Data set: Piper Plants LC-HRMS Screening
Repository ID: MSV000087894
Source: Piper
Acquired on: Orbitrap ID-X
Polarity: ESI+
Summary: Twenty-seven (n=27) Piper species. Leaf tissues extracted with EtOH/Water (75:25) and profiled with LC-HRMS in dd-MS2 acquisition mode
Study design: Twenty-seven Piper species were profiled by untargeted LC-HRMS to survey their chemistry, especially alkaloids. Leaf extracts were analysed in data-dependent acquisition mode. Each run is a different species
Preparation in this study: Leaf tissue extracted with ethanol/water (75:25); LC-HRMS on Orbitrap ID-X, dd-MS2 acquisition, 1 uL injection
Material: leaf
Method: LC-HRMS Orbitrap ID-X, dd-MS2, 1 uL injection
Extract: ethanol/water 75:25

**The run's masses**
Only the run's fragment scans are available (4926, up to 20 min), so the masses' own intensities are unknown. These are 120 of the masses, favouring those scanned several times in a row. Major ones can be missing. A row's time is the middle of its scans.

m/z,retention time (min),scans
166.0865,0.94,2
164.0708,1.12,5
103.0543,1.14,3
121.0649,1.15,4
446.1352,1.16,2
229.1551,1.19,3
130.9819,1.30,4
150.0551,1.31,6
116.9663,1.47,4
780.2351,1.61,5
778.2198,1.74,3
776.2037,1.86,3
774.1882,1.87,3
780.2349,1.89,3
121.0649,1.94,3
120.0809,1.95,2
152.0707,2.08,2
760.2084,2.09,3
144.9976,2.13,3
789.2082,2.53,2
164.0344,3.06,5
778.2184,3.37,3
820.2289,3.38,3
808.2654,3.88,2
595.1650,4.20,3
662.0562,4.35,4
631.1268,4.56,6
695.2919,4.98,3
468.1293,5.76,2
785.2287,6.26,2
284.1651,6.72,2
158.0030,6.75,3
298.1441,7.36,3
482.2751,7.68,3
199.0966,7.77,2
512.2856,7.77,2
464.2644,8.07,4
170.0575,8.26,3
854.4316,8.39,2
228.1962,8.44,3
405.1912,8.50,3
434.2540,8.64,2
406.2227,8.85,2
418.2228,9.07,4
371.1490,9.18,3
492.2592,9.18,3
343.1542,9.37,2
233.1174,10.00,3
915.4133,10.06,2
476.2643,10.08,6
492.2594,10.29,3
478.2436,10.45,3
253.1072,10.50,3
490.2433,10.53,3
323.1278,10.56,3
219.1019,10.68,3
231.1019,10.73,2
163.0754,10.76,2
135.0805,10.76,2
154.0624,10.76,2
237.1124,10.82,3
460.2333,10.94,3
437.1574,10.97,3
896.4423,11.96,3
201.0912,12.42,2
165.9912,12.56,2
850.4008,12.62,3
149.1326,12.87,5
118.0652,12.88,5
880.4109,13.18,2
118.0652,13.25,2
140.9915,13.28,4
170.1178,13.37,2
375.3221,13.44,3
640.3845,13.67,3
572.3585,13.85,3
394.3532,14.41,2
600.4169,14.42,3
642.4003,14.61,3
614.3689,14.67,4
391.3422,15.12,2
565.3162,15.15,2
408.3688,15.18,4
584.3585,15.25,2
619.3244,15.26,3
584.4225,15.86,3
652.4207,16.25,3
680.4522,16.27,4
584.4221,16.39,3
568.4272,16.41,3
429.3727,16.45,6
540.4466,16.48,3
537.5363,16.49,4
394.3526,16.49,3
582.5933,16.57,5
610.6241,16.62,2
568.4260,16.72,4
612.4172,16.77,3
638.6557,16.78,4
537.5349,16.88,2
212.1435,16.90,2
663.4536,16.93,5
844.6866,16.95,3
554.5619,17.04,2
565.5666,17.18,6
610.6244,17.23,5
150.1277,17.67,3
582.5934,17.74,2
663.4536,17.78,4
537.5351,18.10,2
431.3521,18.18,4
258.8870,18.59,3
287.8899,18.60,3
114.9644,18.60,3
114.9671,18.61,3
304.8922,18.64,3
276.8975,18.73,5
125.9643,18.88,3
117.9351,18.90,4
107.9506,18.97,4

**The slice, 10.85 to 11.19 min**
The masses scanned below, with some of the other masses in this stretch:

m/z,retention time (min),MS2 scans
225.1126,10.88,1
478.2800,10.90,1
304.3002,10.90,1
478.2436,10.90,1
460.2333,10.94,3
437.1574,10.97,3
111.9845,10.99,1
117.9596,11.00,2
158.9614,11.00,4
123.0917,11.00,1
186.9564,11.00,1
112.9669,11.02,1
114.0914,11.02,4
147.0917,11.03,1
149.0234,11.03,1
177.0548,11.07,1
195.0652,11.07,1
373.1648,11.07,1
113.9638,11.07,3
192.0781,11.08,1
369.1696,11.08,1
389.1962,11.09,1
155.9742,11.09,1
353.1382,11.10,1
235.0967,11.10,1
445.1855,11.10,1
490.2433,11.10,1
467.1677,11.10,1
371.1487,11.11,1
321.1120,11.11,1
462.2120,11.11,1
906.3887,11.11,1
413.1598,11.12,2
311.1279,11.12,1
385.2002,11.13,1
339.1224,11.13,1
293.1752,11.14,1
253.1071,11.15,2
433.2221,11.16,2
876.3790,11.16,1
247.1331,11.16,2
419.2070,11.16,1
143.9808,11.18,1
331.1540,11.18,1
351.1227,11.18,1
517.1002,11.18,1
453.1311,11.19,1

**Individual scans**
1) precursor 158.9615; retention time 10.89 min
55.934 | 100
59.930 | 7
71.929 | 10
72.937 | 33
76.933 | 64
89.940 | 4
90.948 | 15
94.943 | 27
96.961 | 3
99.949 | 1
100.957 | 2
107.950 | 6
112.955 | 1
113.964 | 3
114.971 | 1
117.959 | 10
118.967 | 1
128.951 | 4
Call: Reads as salt cluster ion.

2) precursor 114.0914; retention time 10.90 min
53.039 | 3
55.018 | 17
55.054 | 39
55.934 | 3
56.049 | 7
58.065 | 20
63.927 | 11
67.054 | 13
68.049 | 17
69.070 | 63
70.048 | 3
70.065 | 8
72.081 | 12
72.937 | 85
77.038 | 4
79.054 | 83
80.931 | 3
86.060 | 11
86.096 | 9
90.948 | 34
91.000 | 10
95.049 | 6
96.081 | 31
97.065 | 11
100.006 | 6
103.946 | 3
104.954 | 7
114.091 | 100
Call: Ion C6H12NO+, likely [M+H]+ of C6H11NO; structure open.
Structure candidates, most likely first:
  0.12 Caprolactam, OC1=NCCCCC1 as [M+H]+
  0.04 Aminocaproic acid, NCCCCCC(=O)O as [M+H-H2O]+
  0.04 Leucine, CC(C)CC(N)C(=O)O as [M+H-H2O]+
  0.03 3-iminohexan-2-one, CCCC(=N)C(C)=O as [M+H]+
  0.77 other
Peaks:
  114.091 C6H12NO+ precursor
  97.065 C6H9O+
  96.081 C6H10N+
  86.096 C5H12N+
  86.060 C4H8NO+
  79.054 C6H7+
  72.081 C4H10N+
  70.065 C4H8N+
  69.070 C5H9+
  68.049 C4H6N+
  67.054 C5H7+
  58.065 C3H8N+
  56.049 C3H6N+
  55.054 C4H7+
  55.018 C3H3O+

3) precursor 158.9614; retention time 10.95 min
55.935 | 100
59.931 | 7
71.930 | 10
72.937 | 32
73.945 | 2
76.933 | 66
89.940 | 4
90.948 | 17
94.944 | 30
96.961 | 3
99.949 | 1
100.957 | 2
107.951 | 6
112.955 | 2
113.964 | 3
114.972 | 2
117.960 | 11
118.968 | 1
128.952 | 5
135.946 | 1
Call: Reads as salt cluster ion.

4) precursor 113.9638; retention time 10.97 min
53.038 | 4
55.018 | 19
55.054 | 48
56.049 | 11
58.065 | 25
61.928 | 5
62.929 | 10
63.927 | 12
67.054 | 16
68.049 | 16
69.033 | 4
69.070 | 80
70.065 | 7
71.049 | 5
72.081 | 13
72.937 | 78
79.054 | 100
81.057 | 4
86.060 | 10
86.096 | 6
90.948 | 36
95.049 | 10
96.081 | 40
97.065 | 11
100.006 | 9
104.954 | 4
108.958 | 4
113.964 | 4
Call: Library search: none. No formula scored well.

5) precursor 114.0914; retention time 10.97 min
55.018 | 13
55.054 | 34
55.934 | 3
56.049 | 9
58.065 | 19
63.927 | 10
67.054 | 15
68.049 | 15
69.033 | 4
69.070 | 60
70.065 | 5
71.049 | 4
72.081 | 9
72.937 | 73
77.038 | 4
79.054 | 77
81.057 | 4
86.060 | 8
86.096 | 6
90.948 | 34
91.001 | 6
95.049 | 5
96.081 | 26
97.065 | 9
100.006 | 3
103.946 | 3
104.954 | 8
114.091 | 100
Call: Ion C6H12NO+, likely [M+H]+ of C6H11NO; structure open.
Structure candidates, most likely first:
  0.12 Caprolactam, OC1=NCCCCC1 as [M+H]+
  0.04 Aminocaproic acid, NCCCCCC(=O)O as [M+H-H2O]+
  0.04 Leucine, CC(C)CC(N)C(=O)O as [M+H-H2O]+
  0.03 3-iminohexan-2-one, CCCC(=N)C(C)=O as [M+H]+
  0.77 other
Peaks:
  114.091 C6H12NO+ precursor
  97.065 C6H9O+
  96.081 C6H10N+
  86.096 C5H12N+
  86.060 C4H8NO+
  79.054 C6H7+
  72.081 C4H10N+
  71.049 C4H7O+
  70.065 C4H8N+
  69.070 C5H9+
  69.033 C4H5O+
  68.049 C4H6N+
  67.054 C5H7+
  58.065 C3H8N+
  56.049 C3H6N+
  55.054 C4H7+
  55.018 C3H3O+

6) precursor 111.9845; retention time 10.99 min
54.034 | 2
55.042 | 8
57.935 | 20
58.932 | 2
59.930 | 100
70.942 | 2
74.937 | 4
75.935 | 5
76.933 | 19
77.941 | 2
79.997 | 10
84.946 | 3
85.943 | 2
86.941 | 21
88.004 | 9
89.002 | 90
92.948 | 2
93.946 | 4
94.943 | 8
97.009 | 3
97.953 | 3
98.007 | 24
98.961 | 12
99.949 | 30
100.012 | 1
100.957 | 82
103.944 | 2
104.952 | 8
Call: Reads as inorganic or metal-containing ion.

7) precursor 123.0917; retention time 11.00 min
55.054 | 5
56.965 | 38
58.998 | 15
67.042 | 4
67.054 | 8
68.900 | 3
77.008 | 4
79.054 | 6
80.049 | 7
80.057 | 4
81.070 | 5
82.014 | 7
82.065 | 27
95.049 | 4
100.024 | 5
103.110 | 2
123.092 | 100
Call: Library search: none. No formula scored well. Fragments with one fitting formula: 82.065 C5H8N+, 81.070 C6H9+, 80.049 C5H6N+, 79.054 C6H7+, 67.054 C5H7+, 55.054 C4H7+.

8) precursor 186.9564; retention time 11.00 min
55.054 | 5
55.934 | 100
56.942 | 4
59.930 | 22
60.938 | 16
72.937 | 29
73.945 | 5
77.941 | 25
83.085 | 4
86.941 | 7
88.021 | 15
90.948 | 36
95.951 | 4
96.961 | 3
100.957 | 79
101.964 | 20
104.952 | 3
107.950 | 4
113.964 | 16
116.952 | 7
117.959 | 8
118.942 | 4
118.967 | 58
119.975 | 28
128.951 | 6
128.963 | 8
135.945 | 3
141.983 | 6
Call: Reads as inorganic or metal-containing ion.

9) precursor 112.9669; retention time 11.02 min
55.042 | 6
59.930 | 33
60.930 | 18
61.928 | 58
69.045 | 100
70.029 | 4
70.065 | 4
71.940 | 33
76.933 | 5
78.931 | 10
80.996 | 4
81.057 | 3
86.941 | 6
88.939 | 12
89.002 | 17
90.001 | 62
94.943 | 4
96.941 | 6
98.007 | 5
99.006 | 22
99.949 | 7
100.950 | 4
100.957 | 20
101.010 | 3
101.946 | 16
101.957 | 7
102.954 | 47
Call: Reads as inorganic or metal-containing ion.

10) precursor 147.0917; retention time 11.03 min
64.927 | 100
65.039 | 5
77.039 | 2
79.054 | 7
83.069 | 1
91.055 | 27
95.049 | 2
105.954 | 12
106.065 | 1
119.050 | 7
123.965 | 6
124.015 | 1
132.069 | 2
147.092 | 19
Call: Tentative composition C9H11N2+. This spectrum alone may not be enough to confirm it. Some main peaks are unassigned, so the spectrum may be mixed.

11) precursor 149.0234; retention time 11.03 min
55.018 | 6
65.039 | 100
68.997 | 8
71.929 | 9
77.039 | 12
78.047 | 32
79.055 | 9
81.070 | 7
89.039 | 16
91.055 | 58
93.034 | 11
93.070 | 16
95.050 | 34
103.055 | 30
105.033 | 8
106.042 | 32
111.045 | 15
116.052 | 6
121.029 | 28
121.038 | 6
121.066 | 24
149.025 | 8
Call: The ion is C8H5O3+. Some main peaks are unassigned, so the spectrum may be mixed.

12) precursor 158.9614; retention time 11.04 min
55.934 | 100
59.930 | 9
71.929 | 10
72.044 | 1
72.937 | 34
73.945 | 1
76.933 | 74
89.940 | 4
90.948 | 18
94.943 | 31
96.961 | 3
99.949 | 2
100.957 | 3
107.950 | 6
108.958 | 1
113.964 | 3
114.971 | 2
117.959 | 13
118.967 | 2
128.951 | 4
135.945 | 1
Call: Reads as salt cluster ion.

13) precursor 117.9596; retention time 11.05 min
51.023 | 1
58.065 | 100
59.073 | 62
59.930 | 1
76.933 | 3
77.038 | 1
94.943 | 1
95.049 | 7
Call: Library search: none. No formula scored well.

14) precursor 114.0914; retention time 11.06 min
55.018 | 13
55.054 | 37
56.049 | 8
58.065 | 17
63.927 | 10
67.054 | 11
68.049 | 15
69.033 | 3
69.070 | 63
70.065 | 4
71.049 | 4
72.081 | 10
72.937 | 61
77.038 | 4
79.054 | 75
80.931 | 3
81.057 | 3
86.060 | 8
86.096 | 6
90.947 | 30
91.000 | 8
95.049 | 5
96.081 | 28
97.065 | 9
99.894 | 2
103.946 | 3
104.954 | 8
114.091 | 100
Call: Ion C6H12NO+, likely [M+H]+ of C6H11NO; structure open.
Structure candidates, most likely first:
  0.12 Caprolactam, OC1=NCCCCC1 as [M+H]+
  0.04 Aminocaproic acid, NCCCCCC(=O)O as [M+H-H2O]+
  0.04 Leucine, CC(C)CC(N)C(=O)O as [M+H-H2O]+
  0.03 3-iminohexan-2-one, CCCC(=N)C(C)=O as [M+H]+
  0.77 other
Peaks:
  114.091 C6H12NO+ precursor
  97.065 C6H9O+
  96.081 C6H10N+
  86.096 C5H12N+
  86.060 C4H8NO+
  79.054 C6H7+
  72.081 C4H10N+
  71.049 C4H7O+
  70.065 C4H8N+
  69.070 C5H9+
  69.033 C4H5O+
  68.049 C4H6N+
  67.054 C5H7+
  58.065 C3H8N+
  56.049 C3H6N+
  55.054 C4H7+
  55.018 C3H3O+

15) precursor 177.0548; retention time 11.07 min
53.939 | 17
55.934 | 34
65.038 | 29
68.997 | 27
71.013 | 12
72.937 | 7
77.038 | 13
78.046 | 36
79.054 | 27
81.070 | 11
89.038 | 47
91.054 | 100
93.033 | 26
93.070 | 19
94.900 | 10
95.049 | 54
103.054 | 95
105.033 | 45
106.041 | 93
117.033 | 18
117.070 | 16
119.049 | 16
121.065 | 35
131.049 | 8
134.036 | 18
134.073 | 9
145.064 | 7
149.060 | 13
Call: The ion is C10H9O3+.
Peaks:
  149.060 C9H9O2+
  134.036 C8H6O2+•
  131.049 C9H7O+
  121.065 C8H9O+
  119.049 C8H7O+
  117.033 C8H5O+
  106.041 C7H6O+•
  105.033 C7H5O+
  103.054 C8H7+
  95.049 C6H7O+
  93.070 C7H9+
  93.033 C6H5O+
  91.054 C7H7+
  89.038 C7H5+
  79.054 C6H7+
  78.046 C6H6+•
  77.038 C6H5+
  71.013 C3H3O2+
  68.997 C3HO2+
  65.038 C5H5+

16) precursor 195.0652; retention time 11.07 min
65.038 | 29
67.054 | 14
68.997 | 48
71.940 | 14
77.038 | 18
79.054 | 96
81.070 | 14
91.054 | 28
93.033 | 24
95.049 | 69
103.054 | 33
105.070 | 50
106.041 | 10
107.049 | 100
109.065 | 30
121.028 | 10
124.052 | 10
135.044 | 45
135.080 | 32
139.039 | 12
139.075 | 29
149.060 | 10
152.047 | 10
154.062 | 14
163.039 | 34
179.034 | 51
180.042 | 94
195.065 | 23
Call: The ion is C10H11O4+.
Peaks:
  195.065 C10H11O4+ precursor
  180.042 C9H8O4+•
  179.034 C9H7O4+
  163.039 C9H7O3+
  154.062 C8H10O3+•
  149.060 C9H9O2+
  139.075 C8H11O2+
  139.039 C7H7O3+
  135.044 C8H7O2+
  121.028 C7H5O2+
  109.065 C7H9O+
  107.049 C7H7O+
  106.041 C7H6O+•
  105.070 C8H9+
  103.054 C8H7+
  95.049 C6H7O+
  93.033 C6H5O+
  91.054 C7H7+
  81.070 C6H9+
  79.054 C6H7+
  77.038 C6H5+
  68.997 C3HO2+
  67.054 C5H7+
  65.038 C5H5+

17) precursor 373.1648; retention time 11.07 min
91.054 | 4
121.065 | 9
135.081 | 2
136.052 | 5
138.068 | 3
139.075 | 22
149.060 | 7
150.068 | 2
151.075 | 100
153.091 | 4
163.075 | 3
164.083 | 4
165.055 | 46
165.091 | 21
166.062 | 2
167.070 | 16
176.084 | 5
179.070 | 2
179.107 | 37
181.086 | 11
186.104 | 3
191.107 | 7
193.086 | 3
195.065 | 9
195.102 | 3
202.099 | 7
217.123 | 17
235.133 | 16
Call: Ion C21H25O6+, likely [M+H]+ of C21H24O6; structure open.
Structure candidates for C21H24O6 [M+H]+, most likely first:
  0.28 Kadsurin A, C=CCC1=CC2(OC)C(C)C(c3ccc4c(c3)OCO4)OC2(OC)CC1=O
  0.08 Fargesone A, C=CCC1C(=O)C=C(OC)C2(OC)C(C)C(c3ccc4c(c3)OCO4)OC12
  0.64 other
Peaks:
  235.133 C14H19O3+
  217.123 C14H17O2+
  195.065 C10H11O4+
  191.107 C12H15O2+
  181.086 C10H13O3+
  179.107 C11H15O2+
  167.070 C9H11O3+
  165.091 C10H13O2+
  165.055 C9H9O3+
  151.075 C9H11O2+
  149.060 C9H9O2+
  139.075 C8H11O2+
  121.065 C8H9O+

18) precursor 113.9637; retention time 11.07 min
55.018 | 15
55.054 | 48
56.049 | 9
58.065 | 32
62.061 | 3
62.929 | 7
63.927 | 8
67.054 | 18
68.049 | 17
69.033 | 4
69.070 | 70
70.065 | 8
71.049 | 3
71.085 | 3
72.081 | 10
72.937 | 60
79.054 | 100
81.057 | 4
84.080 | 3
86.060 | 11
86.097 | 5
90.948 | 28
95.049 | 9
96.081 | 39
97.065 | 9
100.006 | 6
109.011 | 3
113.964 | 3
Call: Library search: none. No formula scored well.

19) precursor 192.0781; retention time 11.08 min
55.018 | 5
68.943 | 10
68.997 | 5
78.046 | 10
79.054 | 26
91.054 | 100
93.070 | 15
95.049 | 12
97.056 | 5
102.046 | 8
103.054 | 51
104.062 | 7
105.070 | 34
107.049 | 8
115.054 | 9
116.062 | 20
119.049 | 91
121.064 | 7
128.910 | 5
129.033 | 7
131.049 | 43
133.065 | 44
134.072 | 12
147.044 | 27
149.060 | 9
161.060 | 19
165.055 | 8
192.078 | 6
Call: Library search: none. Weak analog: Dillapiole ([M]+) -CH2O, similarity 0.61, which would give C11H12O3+. No formula scored well. Fragments with one fitting formula: 121.064 C8H9O+, 115.054 C9H7+, 107.049 C7H7O+, 103.054 C8H7+, 95.049 C6H7O+, 93.070 C7H9+, 91.054 C7H7+, 79.054 C6H7+, 55.018 C3H3O+. Possible markers: 91.054 (benzyl or tropylium).

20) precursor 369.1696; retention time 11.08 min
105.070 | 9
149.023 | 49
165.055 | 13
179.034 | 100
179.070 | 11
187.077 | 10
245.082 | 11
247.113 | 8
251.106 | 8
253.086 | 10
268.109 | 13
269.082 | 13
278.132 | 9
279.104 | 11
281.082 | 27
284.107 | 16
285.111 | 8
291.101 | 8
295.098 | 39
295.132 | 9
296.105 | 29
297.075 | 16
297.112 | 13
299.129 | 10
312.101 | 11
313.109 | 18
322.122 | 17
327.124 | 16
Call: Ion C22H25O5+, likely [M+H]+ of C22H24O5; structure open.
Structure candidates for C22H24O5 [M+H]+, most likely first:
  0.09 4-O-methylxanthohumol, COc1ccc(C=CC(=O)c2c(OC)cc(O)c(CC=C(C)C)c2O)cc1
  0.08 Flowerine, COc1ccc(C2CC(=O)c3c(O)cc(OC)c(CC=C(C)C)c3O2)cc1
  0.05 COc1ccccc1C=CC(=O)c1c(OC)cc(O)c(CC=C(C)C)c1O
  0.78 other
Peaks:
  297.112 C18H17O4+
  297.075 C17H13O5+
  296.105 C18H16O4+•
  295.132 C19H19O3+
  291.101 C19H15O3+
  281.082 C17H13O4+
  268.109 C17H16O3+•
  253.086 C16H13O3+
  251.106 C17H15O2+
  245.082 C14H13O4+
  179.070 C10H11O3+
  179.034 C9H7O4+
  165.055 C9H9O3+
  149.023 C8H5O3+
  105.070 C8H9+

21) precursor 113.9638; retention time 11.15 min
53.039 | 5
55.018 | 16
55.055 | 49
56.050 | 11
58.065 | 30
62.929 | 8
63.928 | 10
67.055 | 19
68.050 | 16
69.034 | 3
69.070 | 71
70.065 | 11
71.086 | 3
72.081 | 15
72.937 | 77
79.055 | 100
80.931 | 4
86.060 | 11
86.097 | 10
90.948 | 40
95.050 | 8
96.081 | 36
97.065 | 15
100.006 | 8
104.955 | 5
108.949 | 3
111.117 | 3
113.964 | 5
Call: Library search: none. No formula scored well.

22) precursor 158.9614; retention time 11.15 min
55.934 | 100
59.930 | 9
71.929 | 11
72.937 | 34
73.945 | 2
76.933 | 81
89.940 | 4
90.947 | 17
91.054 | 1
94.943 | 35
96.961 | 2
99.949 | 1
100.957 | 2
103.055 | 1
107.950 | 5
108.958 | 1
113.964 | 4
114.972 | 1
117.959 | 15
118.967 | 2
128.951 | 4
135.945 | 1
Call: Reads as salt cluster ion.

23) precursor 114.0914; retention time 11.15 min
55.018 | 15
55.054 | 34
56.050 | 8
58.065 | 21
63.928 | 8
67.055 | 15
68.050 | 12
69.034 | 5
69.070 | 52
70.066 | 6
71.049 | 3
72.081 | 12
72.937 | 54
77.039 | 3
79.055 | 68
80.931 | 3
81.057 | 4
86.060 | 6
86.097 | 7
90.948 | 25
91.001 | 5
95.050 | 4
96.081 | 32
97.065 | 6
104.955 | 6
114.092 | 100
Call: Ion C6H12NO+, likely [M+H]+ of C6H11NO; structure open.
Structure candidates, most likely first:
  0.12 Caprolactam, OC1=NCCCCC1 as [M+H]+
  0.04 Aminocaproic acid, NCCCCCC(=O)O as [M+H-H2O]+
  0.04 Leucine, CC(C)CC(N)C(=O)O as [M+H-H2O]+
  0.03 3-iminohexan-2-one, CCCC(=N)C(C)=O as [M+H]+
  0.77 other
Peaks:
  114.092 C6H12NO+ precursor
  97.065 C6H9O+
  96.081 C6H10N+
  86.097 C5H12N+
  86.060 C4H8NO+
  79.055 C6H7+
  72.081 C4H10N+
  71.049 C4H7O+
  70.066 C4H8N+
  69.070 C5H9+
  69.034 C4H5O+
  68.050 C4H6N+
  67.055 C5H7+
  58.065 C3H8N+
  56.050 C3H6N+
  55.054 C4H7+
  55.018 C3H3O+

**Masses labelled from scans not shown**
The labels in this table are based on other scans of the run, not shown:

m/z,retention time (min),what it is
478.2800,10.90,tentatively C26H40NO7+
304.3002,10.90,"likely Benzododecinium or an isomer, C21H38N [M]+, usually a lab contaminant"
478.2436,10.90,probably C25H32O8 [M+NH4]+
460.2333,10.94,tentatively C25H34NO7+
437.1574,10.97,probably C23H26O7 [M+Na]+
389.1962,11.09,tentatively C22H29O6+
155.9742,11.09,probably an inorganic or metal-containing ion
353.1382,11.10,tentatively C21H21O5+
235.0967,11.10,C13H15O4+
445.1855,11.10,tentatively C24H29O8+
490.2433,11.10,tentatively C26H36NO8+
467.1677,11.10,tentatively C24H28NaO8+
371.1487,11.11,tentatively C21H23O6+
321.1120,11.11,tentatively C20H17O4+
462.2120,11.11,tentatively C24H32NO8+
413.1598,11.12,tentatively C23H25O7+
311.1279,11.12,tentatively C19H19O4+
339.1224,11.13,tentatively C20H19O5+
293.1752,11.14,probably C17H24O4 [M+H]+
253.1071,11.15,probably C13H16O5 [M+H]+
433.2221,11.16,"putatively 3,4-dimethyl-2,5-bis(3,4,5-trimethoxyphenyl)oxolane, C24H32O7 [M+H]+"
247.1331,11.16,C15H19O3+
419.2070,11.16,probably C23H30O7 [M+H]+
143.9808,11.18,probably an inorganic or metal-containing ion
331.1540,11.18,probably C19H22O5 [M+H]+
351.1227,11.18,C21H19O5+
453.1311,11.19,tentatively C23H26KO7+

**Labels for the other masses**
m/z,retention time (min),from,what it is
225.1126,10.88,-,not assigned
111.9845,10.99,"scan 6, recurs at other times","probably an inorganic or metal-containing ion (perhaps background, or a peak's tail)"
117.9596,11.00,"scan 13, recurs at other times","not assigned (perhaps background, or a peak's tail)"
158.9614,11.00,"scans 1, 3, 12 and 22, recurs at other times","probably a salt cluster ion (perhaps background, or a peak's tail)"
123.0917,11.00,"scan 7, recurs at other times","not assigned (perhaps background, or a peak's tail)"
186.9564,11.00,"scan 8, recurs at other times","probably an inorganic or metal-containing ion (perhaps background, or a peak's tail)"
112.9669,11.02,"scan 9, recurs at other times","probably an inorganic or metal-containing ion (perhaps background, or a peak's tail)"
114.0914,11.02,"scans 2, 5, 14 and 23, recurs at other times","probably C6H11NO [M+H]+ (perhaps background, or a peak's tail)"
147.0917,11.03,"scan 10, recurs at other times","tentatively C9H11N2+ (the spectrum may be mixed) (perhaps background, or a peak's tail)"
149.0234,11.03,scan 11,probably C8H5O3+ (the spectrum may be mixed)
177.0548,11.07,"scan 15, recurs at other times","C10H9O3+ (perhaps background, or a peak's tail)"
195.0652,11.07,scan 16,C10H11O4+
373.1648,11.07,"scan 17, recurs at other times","probably C21H24O6 [M+H]+ (perhaps background, or a peak's tail)"
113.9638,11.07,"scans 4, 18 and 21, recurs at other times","not assigned (perhaps background, or a peak's tail)"
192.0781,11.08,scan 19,not assigned
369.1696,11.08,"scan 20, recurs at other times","probably C22H24O5 [M+H]+ (perhaps background, or a peak's tail)"
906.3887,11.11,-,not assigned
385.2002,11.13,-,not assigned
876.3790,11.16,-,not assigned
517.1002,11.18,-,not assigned